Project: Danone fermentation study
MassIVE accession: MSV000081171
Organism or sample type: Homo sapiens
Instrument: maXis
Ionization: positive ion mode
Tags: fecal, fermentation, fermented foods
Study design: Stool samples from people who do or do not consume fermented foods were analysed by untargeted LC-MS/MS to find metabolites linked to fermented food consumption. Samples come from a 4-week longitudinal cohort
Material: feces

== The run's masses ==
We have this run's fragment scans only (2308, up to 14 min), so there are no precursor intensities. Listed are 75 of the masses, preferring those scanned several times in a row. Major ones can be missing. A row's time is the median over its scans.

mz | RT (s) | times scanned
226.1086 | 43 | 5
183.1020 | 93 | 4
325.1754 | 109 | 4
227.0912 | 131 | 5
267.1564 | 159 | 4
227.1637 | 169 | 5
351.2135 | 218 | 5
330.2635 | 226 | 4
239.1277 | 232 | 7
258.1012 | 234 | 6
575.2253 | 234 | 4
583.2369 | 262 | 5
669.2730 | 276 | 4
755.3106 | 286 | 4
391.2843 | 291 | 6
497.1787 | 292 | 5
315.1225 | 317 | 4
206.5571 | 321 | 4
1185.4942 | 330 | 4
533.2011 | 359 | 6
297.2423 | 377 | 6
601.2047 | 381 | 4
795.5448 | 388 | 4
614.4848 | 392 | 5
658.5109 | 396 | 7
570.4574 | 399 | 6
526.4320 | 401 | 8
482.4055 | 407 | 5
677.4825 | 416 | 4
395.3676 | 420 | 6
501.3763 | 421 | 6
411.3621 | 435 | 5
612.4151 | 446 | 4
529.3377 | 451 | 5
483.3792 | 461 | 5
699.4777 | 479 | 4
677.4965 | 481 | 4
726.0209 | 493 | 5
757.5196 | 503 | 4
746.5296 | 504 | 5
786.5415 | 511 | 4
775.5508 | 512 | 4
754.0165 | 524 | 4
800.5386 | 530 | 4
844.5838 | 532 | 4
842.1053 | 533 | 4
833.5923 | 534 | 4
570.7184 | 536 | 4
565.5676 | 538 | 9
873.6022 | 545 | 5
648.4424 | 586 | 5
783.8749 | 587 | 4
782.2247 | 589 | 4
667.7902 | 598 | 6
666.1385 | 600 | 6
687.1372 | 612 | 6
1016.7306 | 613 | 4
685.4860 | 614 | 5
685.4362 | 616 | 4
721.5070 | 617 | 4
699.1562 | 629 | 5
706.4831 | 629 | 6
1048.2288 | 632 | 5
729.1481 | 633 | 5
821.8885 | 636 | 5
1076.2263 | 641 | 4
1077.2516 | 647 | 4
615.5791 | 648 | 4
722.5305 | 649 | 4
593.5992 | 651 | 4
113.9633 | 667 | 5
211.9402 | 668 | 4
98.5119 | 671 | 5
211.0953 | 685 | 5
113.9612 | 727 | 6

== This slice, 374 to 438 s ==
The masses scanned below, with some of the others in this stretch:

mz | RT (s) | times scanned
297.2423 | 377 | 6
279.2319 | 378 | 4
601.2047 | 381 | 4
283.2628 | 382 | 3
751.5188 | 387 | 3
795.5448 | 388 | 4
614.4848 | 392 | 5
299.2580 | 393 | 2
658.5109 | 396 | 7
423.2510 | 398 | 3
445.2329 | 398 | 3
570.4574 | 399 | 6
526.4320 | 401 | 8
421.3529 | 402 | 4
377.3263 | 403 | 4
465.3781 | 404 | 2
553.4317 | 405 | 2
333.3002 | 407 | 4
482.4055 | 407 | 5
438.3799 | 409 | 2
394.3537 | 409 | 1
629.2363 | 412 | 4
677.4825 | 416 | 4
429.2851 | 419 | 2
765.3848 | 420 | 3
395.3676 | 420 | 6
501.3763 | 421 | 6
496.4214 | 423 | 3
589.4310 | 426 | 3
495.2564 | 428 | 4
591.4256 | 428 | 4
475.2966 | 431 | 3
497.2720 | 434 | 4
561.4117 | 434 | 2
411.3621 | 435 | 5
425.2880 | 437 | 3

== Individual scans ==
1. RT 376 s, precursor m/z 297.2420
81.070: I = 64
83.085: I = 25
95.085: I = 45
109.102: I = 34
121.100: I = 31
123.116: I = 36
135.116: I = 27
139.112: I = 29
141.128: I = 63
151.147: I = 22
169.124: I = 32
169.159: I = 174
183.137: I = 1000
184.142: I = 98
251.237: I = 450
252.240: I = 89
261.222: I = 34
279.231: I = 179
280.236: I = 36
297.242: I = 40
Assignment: Composition C18H33O3+; not identified further. Estimated probability 0.99.
Annotated peaks:
  81.070 C6H9+
  95.085 C7H11+
  169.159 C11H21O+
  183.137 C11H19O2+
  251.237 C17H31O+
  279.231 C18H31O2+
  297.242 precursor

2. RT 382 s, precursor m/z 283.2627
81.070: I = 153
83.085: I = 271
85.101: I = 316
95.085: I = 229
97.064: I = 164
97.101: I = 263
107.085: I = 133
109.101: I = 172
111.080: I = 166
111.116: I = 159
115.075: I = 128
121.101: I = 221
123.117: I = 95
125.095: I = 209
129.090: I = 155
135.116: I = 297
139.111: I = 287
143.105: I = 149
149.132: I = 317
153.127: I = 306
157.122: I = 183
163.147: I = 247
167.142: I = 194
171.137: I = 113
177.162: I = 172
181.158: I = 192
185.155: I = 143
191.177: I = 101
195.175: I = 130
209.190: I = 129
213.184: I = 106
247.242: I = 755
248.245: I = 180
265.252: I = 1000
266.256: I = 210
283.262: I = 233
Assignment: Composition C18H35O2+; not identified further. Estimated probability 1.00.
Annotated peaks:
  81.070 C6H9+
  83.085 C6H11+
  85.101 C6H13+
  95.085 C7H11+
  97.064 C6H9O+
  97.101 C7H13+
  107.085 C8H11+
  109.101 C8H13+
  111.080 C7H11O+
  111.116 C8H15+
  115.075 C6H11O2+
  121.101 C9H13+
  123.117 C9H15+
  125.095 C8H13O+
  129.090 C7H13O2+
  135.116 C10H15+
  139.111 C9H15O+
  149.132 C11H17+
  153.127 C10H17O+
  157.122 C9H17O2+
  167.142 C11H19O+
  181.158 C12H21O+
  185.155 C11H21O2+
  195.175 C13H23O+
  209.190 C14H25O+
  213.184 C13H25O2+
  247.242 C18H31+
  265.252 C18H33O+
  283.262 precursor

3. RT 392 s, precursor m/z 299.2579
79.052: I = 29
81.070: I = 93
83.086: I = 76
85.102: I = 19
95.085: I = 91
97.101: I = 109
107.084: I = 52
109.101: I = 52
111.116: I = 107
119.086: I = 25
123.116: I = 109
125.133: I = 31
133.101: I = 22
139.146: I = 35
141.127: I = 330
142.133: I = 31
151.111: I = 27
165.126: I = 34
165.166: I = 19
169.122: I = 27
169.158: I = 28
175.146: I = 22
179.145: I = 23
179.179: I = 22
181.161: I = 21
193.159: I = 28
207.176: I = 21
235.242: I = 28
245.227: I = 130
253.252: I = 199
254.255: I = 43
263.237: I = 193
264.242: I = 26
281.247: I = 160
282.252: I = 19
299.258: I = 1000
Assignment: Composition C18H35O3+; not identified further. Estimated probability 1.00.
Annotated peaks:
  81.070 C6H9+
  83.086 C6H11+
  85.102 C6H13+
  95.085 C7H11+
  97.101 C7H13+
  109.101 C8H13+
  111.116 C8H15+
  119.086 C9H11+
  123.116 C9H15+
  125.133 C9H17+
  133.101 C10H13+
  141.127 C9H17O+
  151.111 C10H15O+
  169.122 C10H17O2+
  169.158 C11H21O+
  179.179 C13H23+
  235.242 C17H31+
  245.227 C18H29+
  253.252 C17H33O+
  263.237 C18H31O+
  281.247 C18H33O2+
  299.258 precursor

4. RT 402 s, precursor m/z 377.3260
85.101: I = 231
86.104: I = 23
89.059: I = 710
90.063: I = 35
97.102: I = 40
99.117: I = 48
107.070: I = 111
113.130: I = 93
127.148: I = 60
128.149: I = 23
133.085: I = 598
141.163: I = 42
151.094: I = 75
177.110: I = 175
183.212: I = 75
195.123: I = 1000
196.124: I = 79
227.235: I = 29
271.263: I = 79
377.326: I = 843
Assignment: Ion C21H45O5+, likely [M+H]+ of C21H44O5; structure open. Estimated probability 0.99.
Chance of each structure for C21H44O5 [M+H]+:
  0.43 2-[2-[2-(2-tridecoxyethoxy)ethoxy]ethoxy]ethanol, CCCCCCCCCCCCCOCCOCCOCCOCCO
  0.05 2-[2-[2-[2-(11-methyldodecoxy)ethoxy]ethoxy]ethoxy]ethanol, CC(C)CCCCCCCCCCOCCOCCOCCOCCO
  0.52 something else
Annotated peaks:
  85.101 C6H13+
  97.102 C7H13+
  99.117 C7H15+
  107.070 C4H11O3+
  127.148 C9H19+
  141.163 C10H21+
  195.123 C8H19O5+
  271.263 C17H35O2+
  377.326 precursor

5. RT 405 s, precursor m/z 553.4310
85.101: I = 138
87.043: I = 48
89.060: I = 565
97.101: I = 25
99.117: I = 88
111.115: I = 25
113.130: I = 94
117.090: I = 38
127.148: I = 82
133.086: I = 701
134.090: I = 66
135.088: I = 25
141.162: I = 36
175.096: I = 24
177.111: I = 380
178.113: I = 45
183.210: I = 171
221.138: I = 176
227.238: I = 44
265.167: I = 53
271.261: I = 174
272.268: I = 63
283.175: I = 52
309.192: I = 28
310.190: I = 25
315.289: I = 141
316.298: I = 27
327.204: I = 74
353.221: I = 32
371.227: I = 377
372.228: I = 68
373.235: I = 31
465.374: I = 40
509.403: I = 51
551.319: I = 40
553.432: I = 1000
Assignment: Ion C29H61O9+, likely [M+H]+ of C29H60O9; structure open. Estimated probability 0.98. Likely class: Organooxygen compounds.
Chance of each structure for C29H60O9 [M+H]+:
  0.36 CCCCCCCCCCCCCOCCOCCOCCOCCOCCOCCOCCOCCO
  0.05 CC(C)CCCCCCCCCCOCCOCCOCCOCCOCCOCCOCCOCCO
  0.59 something else
Annotated peaks:
  85.101 C6H13+
  87.043 C4H7O2+
  89.060 C4H9O2+
  99.117 C7H15+
  117.090 C6H13O2+
  127.148 C9H19+
  133.086 C6H13O3+
  177.111 C8H17O4+
  183.210 C13H27+
  221.138 C10H21O5+
  271.261 C17H35O2+
  283.175 C12H27O7+
  309.192 C14H29O7+
  315.289 C19H39O3+
  371.227 C16H35O9+
  509.403 C27H57O8+
  553.432 precursor

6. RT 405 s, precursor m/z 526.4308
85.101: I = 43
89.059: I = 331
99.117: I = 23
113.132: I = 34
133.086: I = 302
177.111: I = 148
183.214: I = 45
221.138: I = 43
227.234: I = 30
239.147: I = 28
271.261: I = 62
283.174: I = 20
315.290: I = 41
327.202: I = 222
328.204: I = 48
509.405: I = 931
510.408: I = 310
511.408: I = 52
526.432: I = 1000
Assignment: Ion C27H60NO8+, likely [M+NH4]+ of C27H56O8; structure open. Estimated probability 0.92. Likely class: Organooxygen compounds.
Chance of each structure for C27H56O8 [M+NH4]+:
  0.23 CCCCCCCCCCCCCOCCOCCOCCOCCOCCOCCOCCO
  0.16 CC(C)CCCCCCCCCCOCCOCCOCCOCCOCCOCCOCCO
  0.61 something else
Annotated peaks:
  85.101 C6H13+
  327.202 C14H31O8+
  509.405 C27H57O8+
  526.432 precursor

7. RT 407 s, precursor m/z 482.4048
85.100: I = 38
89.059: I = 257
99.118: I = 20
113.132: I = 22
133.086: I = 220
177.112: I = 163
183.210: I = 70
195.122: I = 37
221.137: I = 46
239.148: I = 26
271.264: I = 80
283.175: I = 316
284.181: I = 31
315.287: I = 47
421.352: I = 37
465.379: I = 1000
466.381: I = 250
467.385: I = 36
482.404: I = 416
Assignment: Ion C25H56NO7+, likely [M+NH4]+ of C25H52O7; structure open. Estimated probability 0.90. Likely class: Organooxygen compounds.
Chance of each structure for C25H52O7 [M+NH4]+:
  0.33 CCCCCCCCCCCCCOCCOCCOCCOCCOCCOCCO
  0.15 CC(C)CCCCCCCCCCOCCOCCOCCOCCOCCOCCO
  0.52 something else
Annotated peaks:
  183.210 C13H27+
  283.175 C12H27O7+
  465.379 C25H53O7+
  482.404 precursor

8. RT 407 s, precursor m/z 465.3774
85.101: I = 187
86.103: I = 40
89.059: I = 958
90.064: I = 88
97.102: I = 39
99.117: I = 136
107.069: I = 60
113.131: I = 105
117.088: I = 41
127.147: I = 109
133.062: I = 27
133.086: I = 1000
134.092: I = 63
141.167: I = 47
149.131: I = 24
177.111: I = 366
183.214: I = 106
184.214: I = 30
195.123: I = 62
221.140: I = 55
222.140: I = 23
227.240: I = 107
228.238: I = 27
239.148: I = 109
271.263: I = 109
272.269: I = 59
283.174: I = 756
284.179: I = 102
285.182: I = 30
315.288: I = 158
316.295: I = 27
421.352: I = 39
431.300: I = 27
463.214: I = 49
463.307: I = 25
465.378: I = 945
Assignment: Elutes with scan 7, and the two masses fit one molecule, C25H52O7, as [M+NH4]+ there and [M+H]+ here. So this ion is probably C25H53O7+.
Chance of each structure for C25H52O7 [M+H]+:
  0.34 CCCCCCCCCCCCCOCCOCCOCCOCCOCCOCCO
  0.13 CC(C)CCCCCCCCCCOCCOCCOCCOCCOCCOCCO
  0.53 something else
Annotated peaks:
  85.101 C6H13+
  99.117 C7H15+
  127.147 C9H19+
  195.123 C8H19O5+
  239.148 C10H23O6+
  271.263 C17H35O2+
  283.174 C12H27O7+
  315.288 C19H39O3+
  465.378 precursor

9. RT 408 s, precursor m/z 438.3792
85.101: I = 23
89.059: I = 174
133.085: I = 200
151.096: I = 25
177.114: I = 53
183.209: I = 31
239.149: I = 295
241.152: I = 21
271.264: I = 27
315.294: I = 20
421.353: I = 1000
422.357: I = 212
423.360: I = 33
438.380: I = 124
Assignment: Ion C23H52NO6+, likely [M+NH4]+ of C23H48O6; structure open. Estimated probability 0.97. Likely class: Organooxygen compounds.
Chance of each structure for C23H48O6 [M+NH4]+:
  0.37 2-[2-[2-[2-(2-tridecoxyethoxy)ethoxy]ethoxy]ethoxy]ethanol, CCCCCCCCCCCCCOCCOCCOCCOCCOCCO
  0.03 CCCCCCCCCCC(C)COCCOCCOCCOCCOCCO (in silico)
  0.60 something else
Annotated peaks:
  239.149 C10H23O6+
  421.353 C23H49O6+
  438.380 precursor

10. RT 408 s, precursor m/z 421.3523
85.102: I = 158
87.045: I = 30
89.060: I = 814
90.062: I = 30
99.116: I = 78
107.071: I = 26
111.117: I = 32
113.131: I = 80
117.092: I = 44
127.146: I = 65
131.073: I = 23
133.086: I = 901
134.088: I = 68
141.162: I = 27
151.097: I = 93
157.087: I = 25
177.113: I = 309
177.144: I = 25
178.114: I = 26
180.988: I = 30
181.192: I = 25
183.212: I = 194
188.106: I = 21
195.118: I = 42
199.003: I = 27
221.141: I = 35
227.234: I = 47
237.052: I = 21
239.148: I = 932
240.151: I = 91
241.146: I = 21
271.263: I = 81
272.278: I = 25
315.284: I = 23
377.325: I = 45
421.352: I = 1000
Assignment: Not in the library, but it fragments like Laureth-5 (CCCCCCCCCCCCOCCOCCOCCOCCOCCO) offset by +14.0157 = +CH2. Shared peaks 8, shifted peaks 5. Ion C23H49O6+, neutral C23H48O6. Reads as one more CH2 (methylated form or homolog). The scaffold is a hypothesis.
Annotated peaks:
  85.102 C6H13+
  99.116 C7H15+
  111.117 C8H15+
  117.092 C6H13O2+
  239.148 C10H23O6+
  421.352 precursor

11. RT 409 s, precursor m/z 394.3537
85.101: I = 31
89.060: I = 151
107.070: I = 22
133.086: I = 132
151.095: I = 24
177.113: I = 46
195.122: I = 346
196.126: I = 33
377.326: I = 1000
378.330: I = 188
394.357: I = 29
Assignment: Ion C21H48NO5+, likely [M+NH4]+ of C21H44O5; structure open. Estimated probability 0.92. Likely class: Organooxygen compounds.
Chance of each structure for C21H44O5 [M+NH4]+:
  0.26 2-[2-[2-(2-tridecoxyethoxy)ethoxy]ethoxy]ethanol, CCCCCCCCCCCCCOCCOCCOCCOCCO
  0.03 2-[2-[2-[2-(11-methyldodecoxy)ethoxy]ethoxy]ethoxy]ethanol, CC(C)CCCCCCCCCCOCCOCCOCCOCCO
  0.71 something else
Annotated peaks:
  195.122 C8H19O5+
  377.326 C21H45O5+
  394.357 precursor

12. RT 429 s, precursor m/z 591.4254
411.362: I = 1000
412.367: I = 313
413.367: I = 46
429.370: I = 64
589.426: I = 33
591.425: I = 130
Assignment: Ion C35H59O7+, likely [M+H]+ of C35H58O7; structure open. Estimated probability 0.95.
Chance of each structure for C35H58O7 [M+H]+:
  0.47 CCC(CCC(C)C1CCC2C3C(=O)C=C4CC(OC5OC(CO)C(O)C(O)C5O)CCC4(C)C3CCC12C)C(C)C
  0.53 something else
Annotated peaks:
  411.362 C29H47O+
  429.370 C29H49O2+
  591.425 precursor

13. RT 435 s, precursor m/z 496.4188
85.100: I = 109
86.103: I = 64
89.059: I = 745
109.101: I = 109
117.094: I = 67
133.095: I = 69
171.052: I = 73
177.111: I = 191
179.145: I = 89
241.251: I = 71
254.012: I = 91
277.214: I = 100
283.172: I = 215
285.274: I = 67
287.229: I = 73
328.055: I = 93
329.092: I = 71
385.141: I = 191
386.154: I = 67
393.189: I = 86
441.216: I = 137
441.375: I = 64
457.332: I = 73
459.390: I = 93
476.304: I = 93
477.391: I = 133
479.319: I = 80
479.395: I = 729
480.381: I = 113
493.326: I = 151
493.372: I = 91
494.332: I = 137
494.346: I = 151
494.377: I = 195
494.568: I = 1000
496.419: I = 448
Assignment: Best ion formula, uncertain: C26H58NO7+. A better scan would help confirm this.

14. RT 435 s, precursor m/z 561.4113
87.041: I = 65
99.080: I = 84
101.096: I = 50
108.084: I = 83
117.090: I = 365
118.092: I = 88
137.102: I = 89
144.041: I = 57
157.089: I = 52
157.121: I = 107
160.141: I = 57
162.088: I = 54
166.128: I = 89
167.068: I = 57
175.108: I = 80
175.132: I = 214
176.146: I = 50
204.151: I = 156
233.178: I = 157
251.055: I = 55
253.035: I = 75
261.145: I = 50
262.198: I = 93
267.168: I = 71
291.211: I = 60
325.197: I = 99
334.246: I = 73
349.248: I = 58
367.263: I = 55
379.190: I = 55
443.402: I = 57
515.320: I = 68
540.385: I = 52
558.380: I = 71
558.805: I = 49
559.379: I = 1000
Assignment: Best ion formula, uncertain: C34H57O6+. A better scan would help confirm this.

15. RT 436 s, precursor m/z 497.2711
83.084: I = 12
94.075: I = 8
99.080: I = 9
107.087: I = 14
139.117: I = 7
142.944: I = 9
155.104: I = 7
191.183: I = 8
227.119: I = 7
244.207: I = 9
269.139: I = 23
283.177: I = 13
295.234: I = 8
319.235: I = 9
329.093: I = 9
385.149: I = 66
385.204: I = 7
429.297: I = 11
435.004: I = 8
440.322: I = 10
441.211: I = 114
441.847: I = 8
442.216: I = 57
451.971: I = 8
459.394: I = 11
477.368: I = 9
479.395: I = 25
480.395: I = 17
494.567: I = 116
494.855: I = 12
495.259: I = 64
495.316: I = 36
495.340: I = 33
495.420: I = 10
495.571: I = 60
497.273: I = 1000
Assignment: Best ion formula, uncertain: C28H42NaO4S+. A better scan would help confirm this.

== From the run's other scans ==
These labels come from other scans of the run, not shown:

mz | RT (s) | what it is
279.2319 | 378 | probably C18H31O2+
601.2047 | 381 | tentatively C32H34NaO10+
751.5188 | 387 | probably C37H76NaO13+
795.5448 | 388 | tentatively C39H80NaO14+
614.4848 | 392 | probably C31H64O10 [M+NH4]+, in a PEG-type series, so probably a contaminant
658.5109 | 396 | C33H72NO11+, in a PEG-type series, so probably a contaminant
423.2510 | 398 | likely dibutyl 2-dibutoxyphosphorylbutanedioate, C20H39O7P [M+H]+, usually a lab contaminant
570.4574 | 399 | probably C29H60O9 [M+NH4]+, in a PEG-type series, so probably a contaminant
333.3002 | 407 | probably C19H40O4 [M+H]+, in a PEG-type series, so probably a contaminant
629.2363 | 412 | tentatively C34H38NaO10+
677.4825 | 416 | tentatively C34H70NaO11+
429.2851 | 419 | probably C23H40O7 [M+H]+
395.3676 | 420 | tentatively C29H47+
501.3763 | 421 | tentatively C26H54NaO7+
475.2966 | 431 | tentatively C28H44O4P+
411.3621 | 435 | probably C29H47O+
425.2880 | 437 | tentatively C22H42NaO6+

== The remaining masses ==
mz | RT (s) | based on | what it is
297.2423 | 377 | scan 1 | C18H33O3+
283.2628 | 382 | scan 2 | C18H35O2+
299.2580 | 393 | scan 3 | C18H35O3+
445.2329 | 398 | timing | probably [M+Na]+ of the molecule that gives 423.2510 (likely dibutyl 2-dibutoxyphosphorylbutanedioate), usually a lab contaminant
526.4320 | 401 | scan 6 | probably C27H56O8 [M+NH4]+, in a PEG-type series, so probably a contaminant
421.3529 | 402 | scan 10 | C23H49O6+, in a PEG-type series, so probably a contaminant
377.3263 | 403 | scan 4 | probably C21H44O5 [M+H]+, in a PEG-type series, so probably a contaminant
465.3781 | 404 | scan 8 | probably C25H52O7 [M+H]+, in a PEG-type series, so probably a contaminant
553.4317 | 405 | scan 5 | probably C29H60O9 [M+H]+, in a PEG-type series, so probably a contaminant
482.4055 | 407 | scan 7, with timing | probably [M+NH4]+ of the molecule that gives 465.3781 (C25H52O7), in a PEG-type series, so probably a contaminant
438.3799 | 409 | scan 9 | probably C23H48O6 [M+NH4]+, in a PEG-type series, so probably a contaminant
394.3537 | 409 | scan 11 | probably C21H44O5 [M+NH4]+, in a PEG-type series, so probably a contaminant
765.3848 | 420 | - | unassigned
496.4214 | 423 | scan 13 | tentatively C26H58NO7+
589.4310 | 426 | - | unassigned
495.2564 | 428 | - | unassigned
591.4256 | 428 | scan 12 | probably C35H58O7 [M+H]+
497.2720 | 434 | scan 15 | tentatively C28H42NaO4S+
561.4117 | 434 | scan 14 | tentatively C34H57O6+

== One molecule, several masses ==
- At 398 s, 2 masses probably come from one molecule, likely dibutyl 2-dibutoxyphosphorylbutanedioate (C20H39O7P), usually a lab contaminant: 423.2510 [M+H]+ and 445.2329 [M+Na]+.
- At 404 s, 2 masses probably come from one molecule, C25H52O7, in a PEG-type series, so probably a contaminant: 465.3781 [M+H]+ and 482.4055 [M+NH4]+.